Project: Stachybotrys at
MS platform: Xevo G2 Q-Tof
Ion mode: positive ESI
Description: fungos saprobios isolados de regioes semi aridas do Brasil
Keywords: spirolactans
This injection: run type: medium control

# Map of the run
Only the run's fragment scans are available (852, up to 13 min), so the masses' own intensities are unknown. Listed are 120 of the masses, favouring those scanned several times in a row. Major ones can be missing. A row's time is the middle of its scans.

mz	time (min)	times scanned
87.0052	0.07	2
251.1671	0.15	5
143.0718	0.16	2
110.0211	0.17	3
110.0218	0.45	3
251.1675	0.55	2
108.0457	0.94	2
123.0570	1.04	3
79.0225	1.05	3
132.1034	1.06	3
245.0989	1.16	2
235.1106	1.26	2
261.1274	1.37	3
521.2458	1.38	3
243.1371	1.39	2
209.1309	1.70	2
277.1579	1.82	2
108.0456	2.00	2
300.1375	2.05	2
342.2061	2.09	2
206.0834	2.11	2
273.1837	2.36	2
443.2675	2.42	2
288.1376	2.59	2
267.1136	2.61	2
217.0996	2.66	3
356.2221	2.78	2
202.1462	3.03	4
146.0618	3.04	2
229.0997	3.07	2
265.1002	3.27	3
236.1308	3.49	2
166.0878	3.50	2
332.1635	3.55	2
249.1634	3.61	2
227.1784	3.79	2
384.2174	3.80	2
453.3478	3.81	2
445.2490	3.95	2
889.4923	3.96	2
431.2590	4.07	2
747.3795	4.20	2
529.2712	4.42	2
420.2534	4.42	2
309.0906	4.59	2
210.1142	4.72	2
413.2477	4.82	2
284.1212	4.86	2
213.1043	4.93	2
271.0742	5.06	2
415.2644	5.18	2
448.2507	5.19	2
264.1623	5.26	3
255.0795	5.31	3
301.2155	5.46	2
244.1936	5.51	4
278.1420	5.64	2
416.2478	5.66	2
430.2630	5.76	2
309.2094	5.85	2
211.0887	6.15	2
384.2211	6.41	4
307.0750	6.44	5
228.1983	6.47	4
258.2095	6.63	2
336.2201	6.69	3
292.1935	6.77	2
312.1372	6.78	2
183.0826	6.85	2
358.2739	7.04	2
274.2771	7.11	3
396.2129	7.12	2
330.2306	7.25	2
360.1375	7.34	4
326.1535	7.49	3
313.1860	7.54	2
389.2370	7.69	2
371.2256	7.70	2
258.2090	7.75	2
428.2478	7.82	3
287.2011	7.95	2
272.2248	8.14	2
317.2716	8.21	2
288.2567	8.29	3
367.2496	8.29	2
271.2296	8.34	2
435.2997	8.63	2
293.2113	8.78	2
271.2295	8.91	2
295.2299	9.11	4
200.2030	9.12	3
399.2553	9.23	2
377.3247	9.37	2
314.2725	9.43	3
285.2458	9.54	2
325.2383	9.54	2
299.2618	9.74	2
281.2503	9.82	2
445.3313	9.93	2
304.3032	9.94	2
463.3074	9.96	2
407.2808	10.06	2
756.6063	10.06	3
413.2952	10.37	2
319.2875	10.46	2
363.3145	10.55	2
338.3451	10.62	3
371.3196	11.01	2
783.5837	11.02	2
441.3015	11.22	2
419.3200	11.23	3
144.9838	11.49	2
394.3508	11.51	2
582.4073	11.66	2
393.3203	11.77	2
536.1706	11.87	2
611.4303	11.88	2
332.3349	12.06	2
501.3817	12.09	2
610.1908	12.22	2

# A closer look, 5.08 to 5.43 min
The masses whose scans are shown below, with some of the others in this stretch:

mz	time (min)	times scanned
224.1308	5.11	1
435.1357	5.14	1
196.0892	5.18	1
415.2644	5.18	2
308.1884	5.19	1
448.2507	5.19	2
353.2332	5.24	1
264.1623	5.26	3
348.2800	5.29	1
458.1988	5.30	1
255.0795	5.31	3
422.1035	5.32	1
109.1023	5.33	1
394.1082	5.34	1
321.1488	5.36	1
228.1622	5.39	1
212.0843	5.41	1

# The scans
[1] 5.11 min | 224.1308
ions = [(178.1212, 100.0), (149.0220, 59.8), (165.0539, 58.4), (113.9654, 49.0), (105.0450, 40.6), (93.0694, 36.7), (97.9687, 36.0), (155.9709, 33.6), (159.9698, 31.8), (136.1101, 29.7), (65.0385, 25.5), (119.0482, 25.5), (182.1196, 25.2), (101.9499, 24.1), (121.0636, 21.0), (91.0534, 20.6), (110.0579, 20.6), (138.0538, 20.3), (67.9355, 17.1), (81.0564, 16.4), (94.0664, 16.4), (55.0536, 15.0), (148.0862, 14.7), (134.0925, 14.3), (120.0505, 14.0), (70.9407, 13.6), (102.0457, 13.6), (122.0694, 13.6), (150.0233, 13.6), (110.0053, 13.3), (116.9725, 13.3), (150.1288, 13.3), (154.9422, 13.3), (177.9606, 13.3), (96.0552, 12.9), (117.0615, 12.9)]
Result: Tentative composition C12H18NO3+.

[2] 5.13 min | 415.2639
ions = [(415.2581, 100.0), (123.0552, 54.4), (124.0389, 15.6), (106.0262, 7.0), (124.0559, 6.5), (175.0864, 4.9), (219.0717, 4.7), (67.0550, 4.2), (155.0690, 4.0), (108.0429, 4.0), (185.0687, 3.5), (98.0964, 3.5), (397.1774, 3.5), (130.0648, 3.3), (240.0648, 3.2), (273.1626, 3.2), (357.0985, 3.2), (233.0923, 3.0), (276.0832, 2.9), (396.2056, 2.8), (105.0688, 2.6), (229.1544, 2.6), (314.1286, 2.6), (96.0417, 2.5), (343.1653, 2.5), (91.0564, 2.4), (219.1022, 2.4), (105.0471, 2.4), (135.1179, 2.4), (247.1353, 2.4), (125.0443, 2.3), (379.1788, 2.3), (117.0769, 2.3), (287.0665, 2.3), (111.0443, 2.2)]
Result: Low-mass fragments fit 130.0648 C9H8N+, 98.0964 C6H12N+, 67.0550 C5H7+.

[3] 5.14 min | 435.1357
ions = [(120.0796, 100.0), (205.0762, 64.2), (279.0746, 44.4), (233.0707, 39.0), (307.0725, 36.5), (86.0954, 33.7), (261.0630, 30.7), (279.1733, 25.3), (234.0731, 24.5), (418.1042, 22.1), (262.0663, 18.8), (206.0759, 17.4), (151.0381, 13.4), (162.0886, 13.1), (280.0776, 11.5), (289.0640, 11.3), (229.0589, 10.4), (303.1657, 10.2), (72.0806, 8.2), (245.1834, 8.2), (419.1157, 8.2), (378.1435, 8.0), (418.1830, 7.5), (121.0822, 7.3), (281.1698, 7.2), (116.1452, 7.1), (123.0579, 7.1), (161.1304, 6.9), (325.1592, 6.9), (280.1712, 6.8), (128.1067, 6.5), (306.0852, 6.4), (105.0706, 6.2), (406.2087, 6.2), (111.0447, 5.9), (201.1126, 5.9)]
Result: Losses from the precursor: NH3 to 418.1042. Low-mass fragments fit 111.0447 C6H7O2+, 105.0706 C8H9+, 86.0954 C5H12N+, 72.0806 C4H10N+. Possible markers: 86.0954 (leucine or isoleucine immonium).

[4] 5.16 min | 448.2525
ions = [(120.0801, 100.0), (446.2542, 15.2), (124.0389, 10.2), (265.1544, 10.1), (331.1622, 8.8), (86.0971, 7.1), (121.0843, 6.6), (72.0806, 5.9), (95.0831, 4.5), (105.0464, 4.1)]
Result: Low-mass fragments fit 120.0801 C8H10N+, 86.0971 C5H12N+, 72.0806 C4H10N+. Possible markers: 120.0801 (phenylalanine immonium).

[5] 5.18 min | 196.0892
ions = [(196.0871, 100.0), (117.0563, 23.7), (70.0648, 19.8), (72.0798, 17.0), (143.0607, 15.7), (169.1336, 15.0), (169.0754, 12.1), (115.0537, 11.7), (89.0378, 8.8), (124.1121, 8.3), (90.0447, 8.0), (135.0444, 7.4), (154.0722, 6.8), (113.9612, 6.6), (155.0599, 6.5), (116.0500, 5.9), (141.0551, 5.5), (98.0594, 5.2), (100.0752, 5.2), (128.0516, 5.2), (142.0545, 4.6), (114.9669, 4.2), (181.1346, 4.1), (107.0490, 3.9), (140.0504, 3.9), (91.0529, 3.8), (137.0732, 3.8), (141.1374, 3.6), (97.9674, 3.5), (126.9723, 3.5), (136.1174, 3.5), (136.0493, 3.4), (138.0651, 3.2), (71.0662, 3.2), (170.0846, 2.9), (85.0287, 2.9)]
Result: Tentative composition C12H10N3+. The call may need more than this one scan.

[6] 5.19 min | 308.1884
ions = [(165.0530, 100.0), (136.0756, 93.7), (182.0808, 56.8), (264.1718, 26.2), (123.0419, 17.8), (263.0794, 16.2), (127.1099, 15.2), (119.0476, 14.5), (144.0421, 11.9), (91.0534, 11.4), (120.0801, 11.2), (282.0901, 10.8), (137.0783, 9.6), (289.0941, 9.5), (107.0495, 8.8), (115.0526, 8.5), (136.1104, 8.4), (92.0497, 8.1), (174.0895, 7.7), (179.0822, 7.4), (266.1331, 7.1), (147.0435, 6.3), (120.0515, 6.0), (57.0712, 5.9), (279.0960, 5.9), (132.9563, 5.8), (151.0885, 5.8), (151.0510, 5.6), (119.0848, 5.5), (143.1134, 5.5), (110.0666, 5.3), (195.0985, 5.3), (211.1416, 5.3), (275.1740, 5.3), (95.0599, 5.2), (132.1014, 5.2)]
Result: Ion formula C17H26NO4+; adduct and structure open. A better scan would help confirm this.
Fragment ions: 264.1718 C16H24O3+•; 182.0808 C9H12NO3+; 147.0435 C9H7O2+; 136.0756 C8H10NO+; 132.1014 C6H14NO2+; 120.0801 C8H10N+; 119.0848 C9H11+; 107.0495 C7H7O+; 92.0497 C6H6N+; 91.0534 C7H7+

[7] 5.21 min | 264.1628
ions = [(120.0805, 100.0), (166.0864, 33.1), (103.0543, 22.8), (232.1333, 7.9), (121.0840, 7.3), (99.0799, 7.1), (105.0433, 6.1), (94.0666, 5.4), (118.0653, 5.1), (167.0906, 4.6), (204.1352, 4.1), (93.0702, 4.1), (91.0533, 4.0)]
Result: [M+H]+ of C15H21NO3; a weak lead is 2-(4-methylpentanoylamino)-3-phenylpropanoic acid, CC(C)CCC(=O)NC(Cc1ccccc1)C(=O)O or something close to it.
Fragment ions: 232.1333 C14H18NO2+; 166.0864 C9H12NO2+; 120.0805 C8H10N+; 118.0653 C8H8N+; 103.0543 C8H7+; 99.0799 C6H11O+; 93.0702 C7H9+; 91.0533 C7H7+

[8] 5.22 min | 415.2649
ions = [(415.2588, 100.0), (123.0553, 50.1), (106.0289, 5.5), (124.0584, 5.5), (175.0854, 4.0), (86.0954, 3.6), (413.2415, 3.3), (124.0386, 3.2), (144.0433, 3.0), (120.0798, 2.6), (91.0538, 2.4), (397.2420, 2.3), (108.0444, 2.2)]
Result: Low-mass fragments fit 120.0798 C8H10N+, 86.0954 C5H12N+.

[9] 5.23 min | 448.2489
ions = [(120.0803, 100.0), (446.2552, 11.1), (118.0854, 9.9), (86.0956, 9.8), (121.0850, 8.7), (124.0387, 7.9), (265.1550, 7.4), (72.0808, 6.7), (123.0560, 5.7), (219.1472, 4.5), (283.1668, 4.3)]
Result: Low-mass fragments fit 120.0803 C8H10N+, 118.0854 C5H12NO2+, 86.0956 C5H12N+, 72.0808 C4H10N+. Possible markers: 120.0803 (phenylalanine immonium).

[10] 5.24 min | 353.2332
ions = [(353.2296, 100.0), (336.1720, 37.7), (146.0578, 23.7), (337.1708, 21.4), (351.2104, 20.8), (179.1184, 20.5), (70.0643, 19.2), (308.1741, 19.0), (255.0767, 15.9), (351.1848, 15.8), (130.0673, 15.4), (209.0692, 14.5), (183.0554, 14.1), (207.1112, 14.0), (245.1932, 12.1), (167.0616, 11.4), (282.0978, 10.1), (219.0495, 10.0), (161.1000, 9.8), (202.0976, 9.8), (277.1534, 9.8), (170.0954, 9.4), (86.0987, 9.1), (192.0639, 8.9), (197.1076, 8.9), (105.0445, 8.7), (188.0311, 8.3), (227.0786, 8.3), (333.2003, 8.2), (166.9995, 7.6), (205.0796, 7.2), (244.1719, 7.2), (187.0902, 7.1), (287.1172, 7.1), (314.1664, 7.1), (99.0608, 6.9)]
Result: Low-mass fragments fit 105.0445 C6H5N2+, 70.0643 C4H8N+. Possible markers: 70.0643 (proline immonium).

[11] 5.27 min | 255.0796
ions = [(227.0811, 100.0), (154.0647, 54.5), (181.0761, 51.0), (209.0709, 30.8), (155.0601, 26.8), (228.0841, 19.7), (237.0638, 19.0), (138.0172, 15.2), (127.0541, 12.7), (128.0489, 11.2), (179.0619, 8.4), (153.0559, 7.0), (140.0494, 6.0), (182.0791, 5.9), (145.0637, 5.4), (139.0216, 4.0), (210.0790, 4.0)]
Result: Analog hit: 11-Hydroxycanthin-6-one | O=c1cccc2c1c1cc[nH]c3ccc(=O)n2c31 | [M+H]+ | delta +18.0106 | +H2O. Ion formula C14H11N2O3+. The scaffold is a hypothesis.
Fragment ions: 237.0638 C14H9N2O2+; 227.0811 C13H11N2O2+; 209.0709 C13H9N2O+; 181.0761 C12H9N2+; 155.0601 C10H7N2+; 154.0647 C11H8N+; 145.0637 C10H9O+; 140.0494 C10H6N+; 128.0489 C9H6N+; 127.0541 C10H7+

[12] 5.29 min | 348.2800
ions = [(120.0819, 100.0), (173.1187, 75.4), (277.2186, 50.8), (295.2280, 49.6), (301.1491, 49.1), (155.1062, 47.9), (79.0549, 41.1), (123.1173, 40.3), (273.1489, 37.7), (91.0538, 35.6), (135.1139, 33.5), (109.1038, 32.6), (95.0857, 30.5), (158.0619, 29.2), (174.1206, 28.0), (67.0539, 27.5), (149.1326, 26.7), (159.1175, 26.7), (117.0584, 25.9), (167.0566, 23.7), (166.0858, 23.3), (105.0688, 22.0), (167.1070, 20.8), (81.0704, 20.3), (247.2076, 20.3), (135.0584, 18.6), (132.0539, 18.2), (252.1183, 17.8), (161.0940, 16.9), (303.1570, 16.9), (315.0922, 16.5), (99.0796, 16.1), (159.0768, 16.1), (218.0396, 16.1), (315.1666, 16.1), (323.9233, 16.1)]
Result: Low-mass fragments fit 123.1173 C9H15+, 95.0857 C7H11+, 91.0538 C7H7+, 81.0704 C6H9+, 79.0549 C6H7+, 67.0539 C5H7+. Possible markers: 91.0538 (benzyl or tropylium).

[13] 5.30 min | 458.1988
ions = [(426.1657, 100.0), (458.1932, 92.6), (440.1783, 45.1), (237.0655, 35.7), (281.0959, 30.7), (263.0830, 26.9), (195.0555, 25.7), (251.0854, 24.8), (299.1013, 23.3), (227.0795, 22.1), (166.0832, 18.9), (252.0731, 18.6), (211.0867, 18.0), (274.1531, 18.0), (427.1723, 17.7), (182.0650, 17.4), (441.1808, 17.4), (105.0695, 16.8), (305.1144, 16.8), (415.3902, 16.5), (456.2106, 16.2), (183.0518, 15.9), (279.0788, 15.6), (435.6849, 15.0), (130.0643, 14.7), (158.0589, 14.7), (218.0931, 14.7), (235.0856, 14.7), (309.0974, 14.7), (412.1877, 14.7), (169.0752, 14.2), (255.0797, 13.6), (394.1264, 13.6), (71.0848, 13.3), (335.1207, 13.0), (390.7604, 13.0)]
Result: Losses from the precursor: CH4O to 426.1657, CH2O2 to 412.1877. Low-mass fragments fit 130.0643 C9H8N+, 105.0695 C8H9+, 71.0848 C5H11+.

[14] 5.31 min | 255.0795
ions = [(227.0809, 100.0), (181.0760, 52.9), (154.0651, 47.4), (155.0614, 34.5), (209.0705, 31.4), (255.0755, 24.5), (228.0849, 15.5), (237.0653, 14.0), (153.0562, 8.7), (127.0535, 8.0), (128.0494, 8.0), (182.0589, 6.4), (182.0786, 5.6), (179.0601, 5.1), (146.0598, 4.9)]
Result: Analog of 11-Hydroxycanthin-6-one (O=c1cccc2c1c1cc[nH]c3ccc(=O)n2c31); mass difference +18.0106, +H2O. Ion formula C14H11N2O3+. Reads as water added: a hydrated form, or a less dehydrated ion of the same compound. Treat the relationship as a lead only.
Fragment ions: 255.0755 precursor; 237.0653 C14H9N2O2+; 227.0809 C13H11N2O2+; 209.0705 C13H9N2O+; 182.0589 C12H8NO+; 181.0760 C12H9N2+; 179.0601 C12H7N2+; 154.0651 C11H8N+; 146.0598 C9H8NO+; 128.0494 C9H6N+; 127.0535 C10H7+

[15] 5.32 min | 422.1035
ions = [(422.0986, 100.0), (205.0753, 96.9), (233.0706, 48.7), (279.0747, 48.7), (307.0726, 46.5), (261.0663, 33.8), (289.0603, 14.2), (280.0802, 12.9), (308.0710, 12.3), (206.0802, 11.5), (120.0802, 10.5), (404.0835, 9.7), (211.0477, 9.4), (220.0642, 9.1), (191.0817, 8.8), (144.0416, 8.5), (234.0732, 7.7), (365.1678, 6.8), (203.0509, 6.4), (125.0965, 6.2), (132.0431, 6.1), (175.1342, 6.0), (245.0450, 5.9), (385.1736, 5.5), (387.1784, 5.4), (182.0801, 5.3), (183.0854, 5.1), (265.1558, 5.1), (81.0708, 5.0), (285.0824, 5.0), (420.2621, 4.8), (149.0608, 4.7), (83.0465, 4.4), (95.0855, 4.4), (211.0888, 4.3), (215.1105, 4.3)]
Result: Low-mass fragments fit 125.0965 C8H13O+, 120.0802 C8H10N+, 81.0708 C6H9+.

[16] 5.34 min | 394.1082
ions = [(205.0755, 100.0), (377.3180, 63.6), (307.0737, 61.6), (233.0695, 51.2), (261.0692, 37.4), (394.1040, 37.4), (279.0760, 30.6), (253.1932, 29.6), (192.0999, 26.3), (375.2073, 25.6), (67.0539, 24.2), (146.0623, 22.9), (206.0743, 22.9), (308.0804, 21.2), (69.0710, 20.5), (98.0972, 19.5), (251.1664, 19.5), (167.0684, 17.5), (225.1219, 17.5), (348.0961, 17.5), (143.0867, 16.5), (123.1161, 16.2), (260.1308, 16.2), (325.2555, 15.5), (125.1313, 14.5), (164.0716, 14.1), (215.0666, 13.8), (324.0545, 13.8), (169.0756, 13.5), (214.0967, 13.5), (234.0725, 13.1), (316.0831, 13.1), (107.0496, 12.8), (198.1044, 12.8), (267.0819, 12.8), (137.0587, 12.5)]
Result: Low-mass fragments fit 125.1313 C9H17+, 123.1161 C9H15+, 107.0496 C7H7O+, 98.0972 C6H12N+, 67.0539 C5H7+.

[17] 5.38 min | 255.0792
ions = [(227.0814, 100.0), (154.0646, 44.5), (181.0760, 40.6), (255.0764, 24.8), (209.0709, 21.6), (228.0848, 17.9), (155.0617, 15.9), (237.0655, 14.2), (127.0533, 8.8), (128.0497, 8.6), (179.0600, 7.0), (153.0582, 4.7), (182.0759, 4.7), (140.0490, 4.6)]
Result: Level 3: related to the [M+H]+ ion of 11-Hydroxycanthin-6-one, O=c1cccc2c1c1cc[nH]c3ccc(=O)n2c31, with +H2O (+18.0106 Da). That gives C14H11N2O3+. Reads as water added: a hydrated form, or a less dehydrated ion of the same compound. The formula is firmer than the structure.
Fragment ions: 255.0764 precursor; 237.0655 C14H9N2O2+; 227.0814 C13H11N2O2+; 209.0709 C13H9N2O+; 181.0760 C12H9N2+; 179.0600 C12H7N2+; 154.0646 C11H8N+; 140.0490 C10H6N+; 128.0497 C9H6N+; 127.0533 C10H7+

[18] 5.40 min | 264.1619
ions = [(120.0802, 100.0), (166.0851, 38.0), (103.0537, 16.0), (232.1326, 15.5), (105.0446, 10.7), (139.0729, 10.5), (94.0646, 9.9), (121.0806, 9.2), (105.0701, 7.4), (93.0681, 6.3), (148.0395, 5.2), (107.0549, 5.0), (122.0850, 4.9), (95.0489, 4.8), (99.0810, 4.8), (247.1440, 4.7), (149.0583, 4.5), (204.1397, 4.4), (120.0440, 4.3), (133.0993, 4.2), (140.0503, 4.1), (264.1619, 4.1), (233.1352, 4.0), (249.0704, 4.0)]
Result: C15H22NO3+; most likely C15H21NO3 as [M+H]+. No structure assigned.
Possible structures for C15H21NO3 [M+H]+ (probability): Phe-C6:0, CCCCCC(=O)NC(Cc1ccccc1)C(=O)O (29%); 2-(4-methylpentanoylamino)-3-phenylpropanoic acid, CC(C)CCC(=O)NC(Cc1ccccc1)C(=O)O (4%); not listed (67%)
Fragment ions: 264.1619 precursor; 232.1326 C14H18NO2+; 166.0851 C9H12NO2+; 149.0583 C9H9O2+; 148.0395 C8H6NO2+; 140.0503 C10H6N+; 120.0802 C8H10N+; 120.0440 C7H6NO+; 105.0701 C8H9+; 103.0537 C8H7+; 99.0810 C6H11O+; 95.0489 C6H7O+; 94.0646 C6H8N+

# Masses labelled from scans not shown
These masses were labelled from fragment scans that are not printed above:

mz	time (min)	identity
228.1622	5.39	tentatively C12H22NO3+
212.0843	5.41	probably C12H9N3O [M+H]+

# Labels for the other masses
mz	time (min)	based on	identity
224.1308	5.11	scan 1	tentatively C12H18NO3+
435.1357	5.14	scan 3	unknown
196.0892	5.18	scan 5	tentatively C12H10N3+
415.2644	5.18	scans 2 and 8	unknown
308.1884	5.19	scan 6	probably C17H26NO4+
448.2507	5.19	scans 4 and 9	unknown
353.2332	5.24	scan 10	unknown
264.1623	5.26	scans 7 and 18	tentatively 2-(4-methylpentanoylamino)-3-phenylpropanoic acid or an isomer, C15H21NO3 [M+H]+
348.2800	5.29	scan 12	unknown
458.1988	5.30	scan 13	unknown
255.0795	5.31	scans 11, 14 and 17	C14H11N2O3+
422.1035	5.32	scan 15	unknown
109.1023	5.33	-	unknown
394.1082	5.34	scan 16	unknown
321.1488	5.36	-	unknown